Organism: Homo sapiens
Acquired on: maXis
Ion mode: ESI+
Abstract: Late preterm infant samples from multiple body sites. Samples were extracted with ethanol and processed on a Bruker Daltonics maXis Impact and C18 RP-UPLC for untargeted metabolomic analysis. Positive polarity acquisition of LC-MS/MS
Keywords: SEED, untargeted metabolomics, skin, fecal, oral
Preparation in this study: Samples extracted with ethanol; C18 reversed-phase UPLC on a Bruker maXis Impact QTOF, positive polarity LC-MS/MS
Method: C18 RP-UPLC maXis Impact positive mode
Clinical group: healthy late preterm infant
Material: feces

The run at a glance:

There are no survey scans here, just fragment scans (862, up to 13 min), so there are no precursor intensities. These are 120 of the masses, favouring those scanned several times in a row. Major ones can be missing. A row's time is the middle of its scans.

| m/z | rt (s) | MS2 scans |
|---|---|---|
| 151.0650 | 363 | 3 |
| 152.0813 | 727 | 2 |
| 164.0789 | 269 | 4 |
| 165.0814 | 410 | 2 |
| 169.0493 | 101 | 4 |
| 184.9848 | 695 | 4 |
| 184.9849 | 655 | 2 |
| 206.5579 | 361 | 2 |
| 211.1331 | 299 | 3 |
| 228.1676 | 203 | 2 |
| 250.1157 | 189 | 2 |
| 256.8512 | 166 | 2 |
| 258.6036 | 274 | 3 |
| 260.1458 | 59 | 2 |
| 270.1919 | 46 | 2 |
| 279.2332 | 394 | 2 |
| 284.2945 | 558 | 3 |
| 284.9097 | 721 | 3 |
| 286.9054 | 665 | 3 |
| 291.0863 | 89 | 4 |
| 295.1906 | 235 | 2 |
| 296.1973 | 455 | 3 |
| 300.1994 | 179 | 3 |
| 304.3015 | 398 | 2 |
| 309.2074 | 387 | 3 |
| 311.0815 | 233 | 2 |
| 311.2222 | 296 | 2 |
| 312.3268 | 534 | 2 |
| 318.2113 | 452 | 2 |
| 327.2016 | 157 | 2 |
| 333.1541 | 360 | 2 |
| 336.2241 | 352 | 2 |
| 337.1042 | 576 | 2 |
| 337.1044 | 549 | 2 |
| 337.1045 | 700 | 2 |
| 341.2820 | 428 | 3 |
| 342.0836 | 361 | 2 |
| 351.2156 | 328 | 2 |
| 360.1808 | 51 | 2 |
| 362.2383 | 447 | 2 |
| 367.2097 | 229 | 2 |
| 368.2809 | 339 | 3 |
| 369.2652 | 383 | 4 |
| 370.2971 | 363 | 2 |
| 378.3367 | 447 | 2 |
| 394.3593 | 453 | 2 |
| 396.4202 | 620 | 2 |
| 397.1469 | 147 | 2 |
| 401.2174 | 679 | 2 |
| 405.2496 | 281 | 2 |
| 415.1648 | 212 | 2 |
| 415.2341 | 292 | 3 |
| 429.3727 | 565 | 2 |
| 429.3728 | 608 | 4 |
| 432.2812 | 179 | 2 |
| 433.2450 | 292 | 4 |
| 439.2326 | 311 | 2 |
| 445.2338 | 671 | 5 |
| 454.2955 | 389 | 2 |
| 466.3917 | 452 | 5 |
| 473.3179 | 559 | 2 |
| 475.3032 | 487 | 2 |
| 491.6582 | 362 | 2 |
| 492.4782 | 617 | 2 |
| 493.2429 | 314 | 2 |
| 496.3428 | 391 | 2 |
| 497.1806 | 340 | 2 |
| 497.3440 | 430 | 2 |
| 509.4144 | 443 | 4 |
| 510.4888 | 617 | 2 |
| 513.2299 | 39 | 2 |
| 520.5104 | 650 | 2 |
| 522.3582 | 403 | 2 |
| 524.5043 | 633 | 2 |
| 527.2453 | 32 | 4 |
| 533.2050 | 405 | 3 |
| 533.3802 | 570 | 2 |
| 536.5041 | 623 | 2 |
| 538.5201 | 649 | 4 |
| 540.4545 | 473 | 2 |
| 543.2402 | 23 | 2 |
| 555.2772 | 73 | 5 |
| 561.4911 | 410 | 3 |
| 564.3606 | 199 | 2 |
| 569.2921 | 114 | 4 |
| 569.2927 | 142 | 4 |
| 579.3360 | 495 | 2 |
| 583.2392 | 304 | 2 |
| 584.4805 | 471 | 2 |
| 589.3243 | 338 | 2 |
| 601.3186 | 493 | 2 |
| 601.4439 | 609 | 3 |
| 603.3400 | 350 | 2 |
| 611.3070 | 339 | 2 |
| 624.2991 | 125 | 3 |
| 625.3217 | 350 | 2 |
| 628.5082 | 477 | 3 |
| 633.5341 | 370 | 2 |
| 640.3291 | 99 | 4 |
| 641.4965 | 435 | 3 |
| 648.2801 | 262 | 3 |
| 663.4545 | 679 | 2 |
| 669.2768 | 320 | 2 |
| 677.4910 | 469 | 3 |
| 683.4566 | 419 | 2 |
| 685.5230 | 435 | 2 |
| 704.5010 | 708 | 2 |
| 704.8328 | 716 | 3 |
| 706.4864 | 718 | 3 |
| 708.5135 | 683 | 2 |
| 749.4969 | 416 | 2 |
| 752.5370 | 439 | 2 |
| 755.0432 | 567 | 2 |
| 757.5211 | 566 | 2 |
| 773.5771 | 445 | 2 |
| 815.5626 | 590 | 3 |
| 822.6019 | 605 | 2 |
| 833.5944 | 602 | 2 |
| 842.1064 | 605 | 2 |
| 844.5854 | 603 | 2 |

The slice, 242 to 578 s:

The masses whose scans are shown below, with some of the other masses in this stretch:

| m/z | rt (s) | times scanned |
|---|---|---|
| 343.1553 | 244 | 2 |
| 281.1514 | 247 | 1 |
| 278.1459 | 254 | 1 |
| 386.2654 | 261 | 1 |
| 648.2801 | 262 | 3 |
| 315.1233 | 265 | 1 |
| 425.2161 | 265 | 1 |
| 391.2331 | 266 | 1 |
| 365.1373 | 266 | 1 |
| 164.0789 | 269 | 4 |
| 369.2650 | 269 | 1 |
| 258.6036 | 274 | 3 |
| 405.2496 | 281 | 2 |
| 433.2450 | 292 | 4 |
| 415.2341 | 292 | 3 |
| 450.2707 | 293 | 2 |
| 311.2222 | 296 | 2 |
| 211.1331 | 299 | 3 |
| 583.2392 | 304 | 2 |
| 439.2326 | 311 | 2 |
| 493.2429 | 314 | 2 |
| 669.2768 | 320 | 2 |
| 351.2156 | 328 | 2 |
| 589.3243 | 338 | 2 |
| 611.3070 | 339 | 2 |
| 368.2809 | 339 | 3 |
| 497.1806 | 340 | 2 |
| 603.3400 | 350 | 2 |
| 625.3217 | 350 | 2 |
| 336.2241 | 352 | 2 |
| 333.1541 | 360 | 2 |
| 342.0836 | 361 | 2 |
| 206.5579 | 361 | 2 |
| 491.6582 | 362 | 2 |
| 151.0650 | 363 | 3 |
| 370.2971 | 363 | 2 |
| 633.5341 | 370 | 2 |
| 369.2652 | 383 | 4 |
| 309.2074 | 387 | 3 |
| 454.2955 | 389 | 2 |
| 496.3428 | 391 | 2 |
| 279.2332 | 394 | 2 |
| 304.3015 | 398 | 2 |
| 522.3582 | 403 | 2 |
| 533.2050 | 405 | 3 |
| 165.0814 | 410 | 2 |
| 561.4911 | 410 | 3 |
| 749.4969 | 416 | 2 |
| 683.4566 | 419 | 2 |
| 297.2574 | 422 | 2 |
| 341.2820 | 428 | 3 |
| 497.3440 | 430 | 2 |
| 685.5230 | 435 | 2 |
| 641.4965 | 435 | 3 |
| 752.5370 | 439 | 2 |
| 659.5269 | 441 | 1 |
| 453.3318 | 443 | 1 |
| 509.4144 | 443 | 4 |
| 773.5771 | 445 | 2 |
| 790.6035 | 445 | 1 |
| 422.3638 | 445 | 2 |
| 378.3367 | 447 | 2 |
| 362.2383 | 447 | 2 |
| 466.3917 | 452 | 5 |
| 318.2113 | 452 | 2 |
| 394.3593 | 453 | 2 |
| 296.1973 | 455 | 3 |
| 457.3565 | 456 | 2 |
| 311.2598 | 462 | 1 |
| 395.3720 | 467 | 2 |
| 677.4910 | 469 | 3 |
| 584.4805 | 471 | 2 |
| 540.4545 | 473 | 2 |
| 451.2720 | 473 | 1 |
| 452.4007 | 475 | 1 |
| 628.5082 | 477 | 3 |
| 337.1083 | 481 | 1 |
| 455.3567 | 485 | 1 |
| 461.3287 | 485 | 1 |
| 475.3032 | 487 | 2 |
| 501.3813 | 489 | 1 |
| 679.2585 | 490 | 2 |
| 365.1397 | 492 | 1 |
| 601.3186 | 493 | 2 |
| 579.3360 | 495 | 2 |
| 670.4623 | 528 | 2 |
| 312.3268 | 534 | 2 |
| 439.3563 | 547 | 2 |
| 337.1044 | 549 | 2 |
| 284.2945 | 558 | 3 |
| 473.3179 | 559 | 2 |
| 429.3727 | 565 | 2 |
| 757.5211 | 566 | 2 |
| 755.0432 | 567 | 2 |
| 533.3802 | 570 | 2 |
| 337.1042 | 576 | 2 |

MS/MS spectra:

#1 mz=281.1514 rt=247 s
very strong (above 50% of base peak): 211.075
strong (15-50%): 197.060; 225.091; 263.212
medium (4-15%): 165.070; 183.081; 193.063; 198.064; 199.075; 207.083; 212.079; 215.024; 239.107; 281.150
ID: Ion C19H21O2+, likely [M+H]+ of C19H20O2; structure open.
Peak formulas, by exact mass:
165.070 = C13H9+
183.081 = C13H11O+
193.063 = C14H9O+
197.060 = C13H9O2+
199.075 = C13H11O2+
211.075 = C14H11O2+
225.091 = C15H13O2+
239.107 = C16H15O2+

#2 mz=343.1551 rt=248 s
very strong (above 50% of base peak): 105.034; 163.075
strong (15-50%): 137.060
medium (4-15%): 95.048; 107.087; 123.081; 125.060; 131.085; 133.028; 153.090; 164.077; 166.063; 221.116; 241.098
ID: [M+H]+ of C20H22O5; a weak lead is Di(propylene glycol) dibenzoate, CC(COCC(C)OC(=O)c1ccccc1)OC(=O)c1ccccc1 or something close to it.
Candidates, with the chance of each:
Di(propylene glycol) dibenzoate, CC(COCC(C)OC(=O)c1ccccc1)OC(=O)c1ccccc1 as [M+H]+: 50%
[3,5-bis(3-hydroxypropoxy)phenyl]methyl benzoate, O=C(OCc1cc(OCCCO)cc(OCCCO)c1)c1ccccc1 as [M+H-H2O]+: 11%
2-(2-benzoyloxypropoxy)propyl benzoate, CC(COC(=O)c1ccccc1)OCC(C)OC(=O)c1ccccc1 as [M+H]+: 6%
3-(3-benzoyloxypropoxy)propyl benzoate, O=C(OCCCOCCCOC(=O)c1ccccc1)c1ccccc1 as [M+H]+: 5%
something else: 28%
Peak formulas, by exact mass:
95.048 = C6H7O+
105.034 = C7H5O+
107.087 = C8H11+
123.081 = C8H11O+
125.060 = C7H9O2+
131.085 = C10H11+
133.028 = C8H5O2+
137.060 = C8H9O2+
153.090 = C9H13O2+
163.075 = C10H11O2+
221.116 = C13H17O3+

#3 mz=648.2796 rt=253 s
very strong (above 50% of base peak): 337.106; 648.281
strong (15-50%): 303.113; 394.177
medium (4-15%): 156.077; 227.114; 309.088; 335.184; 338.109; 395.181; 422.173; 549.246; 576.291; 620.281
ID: Mass differences fit CO to 620.281. Tentative formulas, best first: C36H42NO10+, score 0.45; C31H42N3O12+, score 0.12. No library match.

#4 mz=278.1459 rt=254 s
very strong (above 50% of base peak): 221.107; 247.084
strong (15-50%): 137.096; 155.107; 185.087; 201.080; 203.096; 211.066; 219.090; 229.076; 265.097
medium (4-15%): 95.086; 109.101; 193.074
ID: Low-mass fragments fit 109.101 C8H13+, 95.086 C7H11+. No formula scored well. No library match.

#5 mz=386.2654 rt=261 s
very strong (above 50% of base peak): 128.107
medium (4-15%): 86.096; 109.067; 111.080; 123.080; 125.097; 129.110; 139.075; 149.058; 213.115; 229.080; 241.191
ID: Best ion formula, uncertain: C19H36N3O5+. This scan alone may not settle the call.
Peak formulas, by exact mass:
86.096 = C5H12N+
111.080 = C7H11O+
123.080 = C8H11O+
125.097 = C8H13O+
128.107 = C7H14NO+
139.075 = C8H11O2+
229.080 = C9H13N2O5+
241.191 = C13H25N2O2+

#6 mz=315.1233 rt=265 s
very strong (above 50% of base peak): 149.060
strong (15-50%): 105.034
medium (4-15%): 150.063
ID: Tentatively Diethylene glycol dibenzoate, O=C(OCCOCCOC(=O)c1ccccc1)c1ccccc1 (C18H18O5, [M+H]+).
Candidates for C18H18O5 [M+H]+, with the chance of each:
Diethylene glycol dibenzoate, O=C(OCCOCCOC(=O)c1ccccc1)c1ccccc1: 56%
something else: 44%
Peak formulas, by exact mass:
105.034 = C7H5O+
149.060 = C9H9O2+

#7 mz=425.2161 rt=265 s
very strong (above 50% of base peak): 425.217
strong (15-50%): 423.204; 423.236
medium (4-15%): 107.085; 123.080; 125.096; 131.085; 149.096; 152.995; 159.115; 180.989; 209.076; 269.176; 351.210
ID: Best ion formula, uncertain: C20H34NaO8+. The call may need more than this one scan.
Peak formulas, by exact mass:
107.085 = C8H11+
123.080 = C8H11O+
125.096 = C8H13O+
149.096 = C10H13O+
269.176 = C15H25O4+
425.217 = C20H34NaO8+ precursor

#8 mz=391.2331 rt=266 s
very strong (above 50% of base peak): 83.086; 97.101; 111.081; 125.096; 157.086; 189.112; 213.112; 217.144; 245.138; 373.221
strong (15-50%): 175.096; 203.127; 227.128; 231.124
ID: Best ion formula, uncertain: C19H35O8+.
Peak formulas, by exact mass:
83.086 = C6H11+
97.101 = C7H13+
111.081 = C7H11O+
125.096 = C8H13O+
157.086 = C8H13O3+
175.096 = C8H15O4+
189.112 = C9H17O4+
203.127 = C10H19O4+
213.112 = C11H17O4+
217.144 = C11H21O4+
227.128 = C12H19O4+
231.124 = C11H19O5+
245.138 = C12H21O5+
373.221 = C19H33O7+

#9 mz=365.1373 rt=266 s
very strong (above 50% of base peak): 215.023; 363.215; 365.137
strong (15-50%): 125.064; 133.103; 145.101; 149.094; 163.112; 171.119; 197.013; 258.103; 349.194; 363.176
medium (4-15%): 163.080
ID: Ion formula C20H22NaO5+; adduct and structure open. Another ion of the same compound would help confirm this.

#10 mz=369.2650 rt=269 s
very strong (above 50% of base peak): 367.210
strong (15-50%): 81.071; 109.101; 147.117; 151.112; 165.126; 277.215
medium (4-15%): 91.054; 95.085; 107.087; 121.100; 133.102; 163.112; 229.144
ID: Ion C21H37O5+, likely [M+H]+ of C21H36O5; structure open.
Peak formulas, by exact mass:
81.071 = C6H9+
91.054 = C7H7+
95.085 = C7H11+
107.087 = C8H11+
109.101 = C8H13+
121.100 = C9H13+
133.102 = C10H13+
147.117 = C11H15+
151.112 = C10H15O+
163.112 = C11H15O+
229.144 = C12H21O4+
277.215 = C18H29O2+

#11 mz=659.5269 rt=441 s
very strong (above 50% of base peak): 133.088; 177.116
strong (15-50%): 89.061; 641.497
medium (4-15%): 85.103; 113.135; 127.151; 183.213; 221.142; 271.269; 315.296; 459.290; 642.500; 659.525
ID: Best ion formula, uncertain: C39H72NaO6+. The call may need more than this one scan. Much of the strong signal is not assigned to this ion.

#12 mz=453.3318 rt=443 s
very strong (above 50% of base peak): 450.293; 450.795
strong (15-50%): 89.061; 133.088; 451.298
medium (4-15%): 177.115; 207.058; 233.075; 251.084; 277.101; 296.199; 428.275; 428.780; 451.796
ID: Low-mass fragments fit 89.061 C4H9O2+. Possible markers: 89.061 (polyethylene glycol unit). No formula scored well. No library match.

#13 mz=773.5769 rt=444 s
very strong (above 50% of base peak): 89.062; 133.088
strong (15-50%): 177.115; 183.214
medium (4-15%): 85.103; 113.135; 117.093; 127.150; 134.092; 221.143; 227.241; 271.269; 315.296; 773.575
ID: No formula scored well. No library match.

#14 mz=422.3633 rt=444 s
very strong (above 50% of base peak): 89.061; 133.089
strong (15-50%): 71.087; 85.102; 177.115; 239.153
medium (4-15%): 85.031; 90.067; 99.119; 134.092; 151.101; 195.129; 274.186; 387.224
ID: Low-mass fragments fit 89.061 C4H9O2+, 85.102 C6H13+. Possible markers: 89.061 (polyethylene glycol unit). No formula scored well. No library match.

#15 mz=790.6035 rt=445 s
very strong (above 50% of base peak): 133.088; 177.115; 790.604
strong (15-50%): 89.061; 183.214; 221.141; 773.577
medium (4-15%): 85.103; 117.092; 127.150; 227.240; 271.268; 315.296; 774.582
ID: Mass differences fit NH3 to 773.577. Low-mass fragments fit 117.092 C6H13O2+, 89.061 C4H9O2+, 85.103 C6H13+. Possible markers: 89.061 (polyethylene glycol unit). No formula scored well. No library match.

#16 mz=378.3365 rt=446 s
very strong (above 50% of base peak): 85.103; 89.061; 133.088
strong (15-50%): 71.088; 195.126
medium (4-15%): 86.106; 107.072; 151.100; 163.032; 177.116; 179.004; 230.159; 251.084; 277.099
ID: Low-mass fragments fit 89.061 C4H9O2+, 85.103 C6H13+. Possible markers: 89.061 (polyethylene glycol unit). No formula scored well. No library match.

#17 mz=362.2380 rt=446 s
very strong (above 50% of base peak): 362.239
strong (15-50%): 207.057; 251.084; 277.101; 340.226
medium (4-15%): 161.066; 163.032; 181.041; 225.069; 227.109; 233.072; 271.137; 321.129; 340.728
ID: Likely calcium adduct ion: CaC17H39N2OCl+.

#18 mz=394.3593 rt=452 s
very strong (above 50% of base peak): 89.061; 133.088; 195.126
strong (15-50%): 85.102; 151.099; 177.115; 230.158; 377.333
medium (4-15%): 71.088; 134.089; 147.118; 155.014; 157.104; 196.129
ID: Mass differences fit NH3 to 377.333. Low-mass fragments fit 89.061 C4H9O2+, 85.102 C6H13+. Possible markers: 89.061 (polyethylene glycol unit). No formula scored well. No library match.

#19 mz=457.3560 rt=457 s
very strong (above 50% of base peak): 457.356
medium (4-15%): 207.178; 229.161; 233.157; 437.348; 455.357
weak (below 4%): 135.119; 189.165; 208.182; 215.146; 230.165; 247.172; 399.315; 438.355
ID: Mass differences fit HF to 437.348. No formula scored well. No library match.

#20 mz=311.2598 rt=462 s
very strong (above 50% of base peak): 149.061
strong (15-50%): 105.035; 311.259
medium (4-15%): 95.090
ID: Best ion formula, uncertain: C19H35O3+. Another ion of the same compound would help confirm this.

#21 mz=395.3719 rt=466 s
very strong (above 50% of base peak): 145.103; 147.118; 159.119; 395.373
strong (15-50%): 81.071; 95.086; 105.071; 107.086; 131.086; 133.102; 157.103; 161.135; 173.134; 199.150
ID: Low-mass fragments fit 133.102 C10H13+, 131.086 C10H11+, 107.086 C8H11+, 95.086 C7H11+, 81.071 C6H9+. No formula scored well. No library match.

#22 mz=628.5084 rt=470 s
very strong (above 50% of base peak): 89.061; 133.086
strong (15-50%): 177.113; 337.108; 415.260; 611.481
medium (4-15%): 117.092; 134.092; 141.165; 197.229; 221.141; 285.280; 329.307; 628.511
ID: Mass differences fit NH3 to 611.481. Low-mass fragments fit 141.165 C10H21+, 117.092 C6H13O2+, 89.061 C4H9O2+. Possible markers: 89.061 (polyethylene glycol unit). No formula scored well. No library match.

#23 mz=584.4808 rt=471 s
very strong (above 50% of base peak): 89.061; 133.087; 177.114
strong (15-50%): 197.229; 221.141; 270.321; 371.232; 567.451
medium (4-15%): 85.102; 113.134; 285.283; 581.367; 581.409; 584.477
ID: Mass differences fit NH3 to 567.451. Low-mass fragments fit 113.134 C8H17+, 89.061 C4H9O2+, 85.102 C6H13+. Possible markers: 89.061 (polyethylene glycol unit). No formula scored well. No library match.

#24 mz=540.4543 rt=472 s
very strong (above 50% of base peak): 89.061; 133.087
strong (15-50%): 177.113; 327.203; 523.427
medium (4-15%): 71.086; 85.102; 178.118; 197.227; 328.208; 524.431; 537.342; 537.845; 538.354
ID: Mass differences fit NH3 to 523.427. Low-mass fragments fit 89.061 C4H9O2+, 85.102 C6H13+, 71.086 C5H11+. Possible markers: 89.061 (polyethylene glycol unit). No formula scored well. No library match.

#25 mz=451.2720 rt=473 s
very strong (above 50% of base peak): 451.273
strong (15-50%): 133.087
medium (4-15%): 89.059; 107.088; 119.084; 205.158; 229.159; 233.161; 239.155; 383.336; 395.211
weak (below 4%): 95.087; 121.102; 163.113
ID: Mass differences fit C4H8 to 395.211. Low-mass fragments fit 121.102 C9H13+, 89.059 C4H9O2+. Possible markers: 89.059 (polyethylene glycol unit). No formula scored well. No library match.

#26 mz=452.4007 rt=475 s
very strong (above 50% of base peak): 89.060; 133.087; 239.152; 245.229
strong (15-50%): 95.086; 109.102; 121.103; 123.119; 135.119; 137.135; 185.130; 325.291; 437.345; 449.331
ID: Low-mass fragments fit 109.102 C8H13+, 95.086 C7H11+, 89.060 C4H9O2+. Possible markers: 89.060 (polyethylene glycol unit). No formula scored well. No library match.

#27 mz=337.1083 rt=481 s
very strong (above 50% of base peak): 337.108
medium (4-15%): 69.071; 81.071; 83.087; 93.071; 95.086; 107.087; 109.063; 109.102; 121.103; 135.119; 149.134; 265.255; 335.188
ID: Best ion formula, uncertain: C18H18NaO5+. This scan alone may not settle the call.
Peak formulas, by exact mass:
69.071 = C5H9+
81.071 = C6H9+
83.087 = C6H11+
93.071 = C7H9+
95.086 = C7H11+
107.087 = C8H11+
109.102 = C8H13+
337.108 = C18H18NaO5+ precursor

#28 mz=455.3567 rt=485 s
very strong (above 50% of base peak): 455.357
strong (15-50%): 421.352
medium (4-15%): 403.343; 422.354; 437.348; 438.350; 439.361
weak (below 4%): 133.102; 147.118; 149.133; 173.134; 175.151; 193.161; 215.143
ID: Ion formula C30H47O3+; adduct and structure open. This scan alone may not settle the call.

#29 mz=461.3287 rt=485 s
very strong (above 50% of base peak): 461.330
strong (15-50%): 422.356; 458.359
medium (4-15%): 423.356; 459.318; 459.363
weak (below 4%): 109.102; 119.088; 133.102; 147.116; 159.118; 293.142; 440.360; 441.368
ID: Low-mass fragments fit 133.102 C10H13+, 109.102 C8H13+. No formula scored well. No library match.

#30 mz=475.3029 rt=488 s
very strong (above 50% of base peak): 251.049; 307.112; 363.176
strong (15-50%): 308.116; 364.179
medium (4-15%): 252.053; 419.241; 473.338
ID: Ion C28H44O4P+, likely [M+H]+ of C28H43O4P; structure open.

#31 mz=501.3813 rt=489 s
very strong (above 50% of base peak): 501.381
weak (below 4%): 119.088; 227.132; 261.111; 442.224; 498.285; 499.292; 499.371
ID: Best ion formula, uncertain: C26H54NaO7+. Another ion of the same compound would help confirm this.

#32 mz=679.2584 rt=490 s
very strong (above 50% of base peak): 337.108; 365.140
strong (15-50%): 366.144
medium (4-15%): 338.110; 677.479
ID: Tentative formulas, best first: C31H44NaO15+, score 0.15. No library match.

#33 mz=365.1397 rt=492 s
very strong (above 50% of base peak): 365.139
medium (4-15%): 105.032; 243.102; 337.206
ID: Best ion formula, uncertain: C20H22NaO5+. This scan alone may not settle the call.
Peak formulas, by exact mass:
243.102 = C15H15O3+
365.139 = C20H22NaO5+ precursor

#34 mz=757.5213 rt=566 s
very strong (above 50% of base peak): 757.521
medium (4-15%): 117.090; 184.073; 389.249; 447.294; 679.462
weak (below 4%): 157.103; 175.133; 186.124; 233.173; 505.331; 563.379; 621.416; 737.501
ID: Best ion formula, uncertain: C42H75N2NaO6P+. Another ion of the same compound would help confirm this.
Peak formulas, by exact mass:
117.090 = C6H13O2+
175.133 = C9H19O3+
186.124 = C11H17NNa+
757.521 = C42H75N2NaO6P+ precursor

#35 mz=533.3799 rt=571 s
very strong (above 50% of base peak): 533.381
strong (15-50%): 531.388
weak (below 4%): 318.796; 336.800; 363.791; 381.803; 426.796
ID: Best ion formula, uncertain: C30H54NaO6+. Another ion of the same compound would help confirm this.

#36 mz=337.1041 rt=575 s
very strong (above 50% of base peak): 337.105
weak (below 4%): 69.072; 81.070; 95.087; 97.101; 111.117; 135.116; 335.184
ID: Best ion formula, uncertain: C18H18NaO5+.
Peak formulas, by exact mass:
81.070 = C6H9+
95.087 = C7H11+
97.101 = C7H13+
337.105 = C18H18NaO5+ precursor

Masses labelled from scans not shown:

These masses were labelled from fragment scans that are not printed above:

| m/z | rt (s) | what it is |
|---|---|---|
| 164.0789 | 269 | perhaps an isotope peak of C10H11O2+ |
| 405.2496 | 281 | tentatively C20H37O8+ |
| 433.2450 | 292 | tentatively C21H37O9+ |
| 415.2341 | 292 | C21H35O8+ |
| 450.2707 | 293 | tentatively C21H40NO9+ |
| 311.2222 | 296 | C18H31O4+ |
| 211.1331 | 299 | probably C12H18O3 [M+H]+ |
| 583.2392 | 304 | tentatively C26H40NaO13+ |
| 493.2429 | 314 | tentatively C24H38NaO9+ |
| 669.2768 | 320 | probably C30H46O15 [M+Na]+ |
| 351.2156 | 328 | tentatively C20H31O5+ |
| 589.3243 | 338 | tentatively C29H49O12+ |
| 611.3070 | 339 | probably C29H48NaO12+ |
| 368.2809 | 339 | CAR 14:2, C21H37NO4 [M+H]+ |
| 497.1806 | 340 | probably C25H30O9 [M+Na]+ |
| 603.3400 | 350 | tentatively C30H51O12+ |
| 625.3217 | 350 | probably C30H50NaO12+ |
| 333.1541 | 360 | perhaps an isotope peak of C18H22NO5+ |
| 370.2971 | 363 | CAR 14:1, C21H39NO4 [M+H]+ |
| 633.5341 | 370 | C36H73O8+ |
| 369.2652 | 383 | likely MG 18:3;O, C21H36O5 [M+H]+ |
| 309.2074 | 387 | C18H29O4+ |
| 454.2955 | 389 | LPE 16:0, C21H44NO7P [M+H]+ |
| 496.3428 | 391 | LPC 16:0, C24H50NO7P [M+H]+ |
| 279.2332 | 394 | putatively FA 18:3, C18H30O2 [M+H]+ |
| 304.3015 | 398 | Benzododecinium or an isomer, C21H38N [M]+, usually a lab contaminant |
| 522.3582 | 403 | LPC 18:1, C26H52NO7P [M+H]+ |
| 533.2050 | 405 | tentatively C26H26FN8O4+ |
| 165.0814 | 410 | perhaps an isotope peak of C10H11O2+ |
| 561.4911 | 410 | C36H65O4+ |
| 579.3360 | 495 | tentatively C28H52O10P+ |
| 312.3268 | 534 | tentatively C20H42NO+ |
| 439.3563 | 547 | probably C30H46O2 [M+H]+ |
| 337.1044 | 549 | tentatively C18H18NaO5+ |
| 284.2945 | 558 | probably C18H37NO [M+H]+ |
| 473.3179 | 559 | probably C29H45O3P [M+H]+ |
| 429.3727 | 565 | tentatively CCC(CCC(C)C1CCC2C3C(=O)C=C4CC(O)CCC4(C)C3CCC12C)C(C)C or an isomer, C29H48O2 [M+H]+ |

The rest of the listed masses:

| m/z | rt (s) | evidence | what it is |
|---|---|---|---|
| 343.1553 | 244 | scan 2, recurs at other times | tentatively Di(propylene glycol) dibenzoate or an isomer, C20H22O5 [M+H]+, usually a lab contaminant (perhaps background, or a peak's tail) |
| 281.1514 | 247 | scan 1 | probably C19H20O2 [M+H]+ |
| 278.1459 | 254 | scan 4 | unlabelled |
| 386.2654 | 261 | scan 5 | tentatively C19H36N3O5+ |
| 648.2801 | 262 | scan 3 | unlabelled |
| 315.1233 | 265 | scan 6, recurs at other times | tentatively Diethylene glycol dibenzoate, C18H18O5 [M+H]+, usually a lab contaminant (perhaps background, or a peak's tail) |
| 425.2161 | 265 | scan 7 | tentatively C20H34NaO8+ |
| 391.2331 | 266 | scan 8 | tentatively C19H35O8+ |
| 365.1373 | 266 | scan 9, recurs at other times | probably C20H22NaO5+ (perhaps background, or a peak's tail) |
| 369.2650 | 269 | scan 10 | probably C21H36O5 [M+H]+ |
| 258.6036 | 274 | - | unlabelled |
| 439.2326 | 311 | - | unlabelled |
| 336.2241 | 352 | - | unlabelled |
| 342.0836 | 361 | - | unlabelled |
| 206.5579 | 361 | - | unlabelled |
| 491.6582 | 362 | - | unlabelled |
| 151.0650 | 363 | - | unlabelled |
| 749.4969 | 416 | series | likely an ethoxylated polymer, one of a series 44.026 Da apart in neutral mass |
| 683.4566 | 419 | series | likely an ethoxylated polymer, one of a series 44.026 Da apart in neutral mass |
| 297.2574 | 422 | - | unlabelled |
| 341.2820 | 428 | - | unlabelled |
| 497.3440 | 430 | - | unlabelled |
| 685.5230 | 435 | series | likely an ethoxylated polymer, one of a series 44.026 Da apart in neutral mass |
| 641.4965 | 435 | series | likely an ethoxylated polymer, one of a series 44.026 Da apart in neutral mass |
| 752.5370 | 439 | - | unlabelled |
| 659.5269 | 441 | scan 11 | tentatively C39H72NaO6+ (the spectrum may be mixed) |
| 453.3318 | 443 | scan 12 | unlabelled |
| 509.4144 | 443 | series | likely an ethoxylated polymer, one of a series 44.026 Da apart in neutral mass |
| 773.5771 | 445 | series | likely an ethoxylated polymer, one of a series 44.026 Da apart in neutral mass |
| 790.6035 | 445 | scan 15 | unlabelled |
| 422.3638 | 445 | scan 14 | unlabelled |
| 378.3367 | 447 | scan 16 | unlabelled |
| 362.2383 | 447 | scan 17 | probably a calcium adduct ion |
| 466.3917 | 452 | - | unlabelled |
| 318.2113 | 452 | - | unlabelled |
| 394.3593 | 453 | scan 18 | unlabelled |
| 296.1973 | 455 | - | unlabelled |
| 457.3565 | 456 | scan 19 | unlabelled |
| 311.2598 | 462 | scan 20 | tentatively C19H35O3+ |
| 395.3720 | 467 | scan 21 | unlabelled |
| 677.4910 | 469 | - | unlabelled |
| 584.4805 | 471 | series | likely an ethoxylated polymer, one of a series 44.026 Da apart in neutral mass |
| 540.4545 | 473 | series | likely an ethoxylated polymer, one of a series 44.026 Da apart in neutral mass |
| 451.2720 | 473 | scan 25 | unlabelled |
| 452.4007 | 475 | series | likely an ethoxylated polymer, one of a series 44.026 Da apart in neutral mass |
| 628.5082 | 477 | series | likely an ethoxylated polymer, one of a series 44.026 Da apart in neutral mass |
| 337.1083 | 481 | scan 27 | tentatively C18H18NaO5+ |
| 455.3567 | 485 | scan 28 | probably C30H47O3+ |
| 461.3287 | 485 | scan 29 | unlabelled |
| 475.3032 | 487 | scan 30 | probably C28H43O4P [M+H]+ |
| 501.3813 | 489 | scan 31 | tentatively C26H54NaO7+ |
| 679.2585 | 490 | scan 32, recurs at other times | unlabelled (perhaps background, or a peak's tail) |
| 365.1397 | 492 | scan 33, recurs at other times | tentatively C20H22NaO5+ (perhaps background, or a peak's tail) |
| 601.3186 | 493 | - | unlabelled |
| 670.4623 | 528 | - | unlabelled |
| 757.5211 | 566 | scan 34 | tentatively C42H75N2NaO6P+ |
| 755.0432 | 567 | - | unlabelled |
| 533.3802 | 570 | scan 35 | tentatively C30H54NaO6+ |
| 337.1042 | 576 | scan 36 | tentatively C18H18NaO5+ |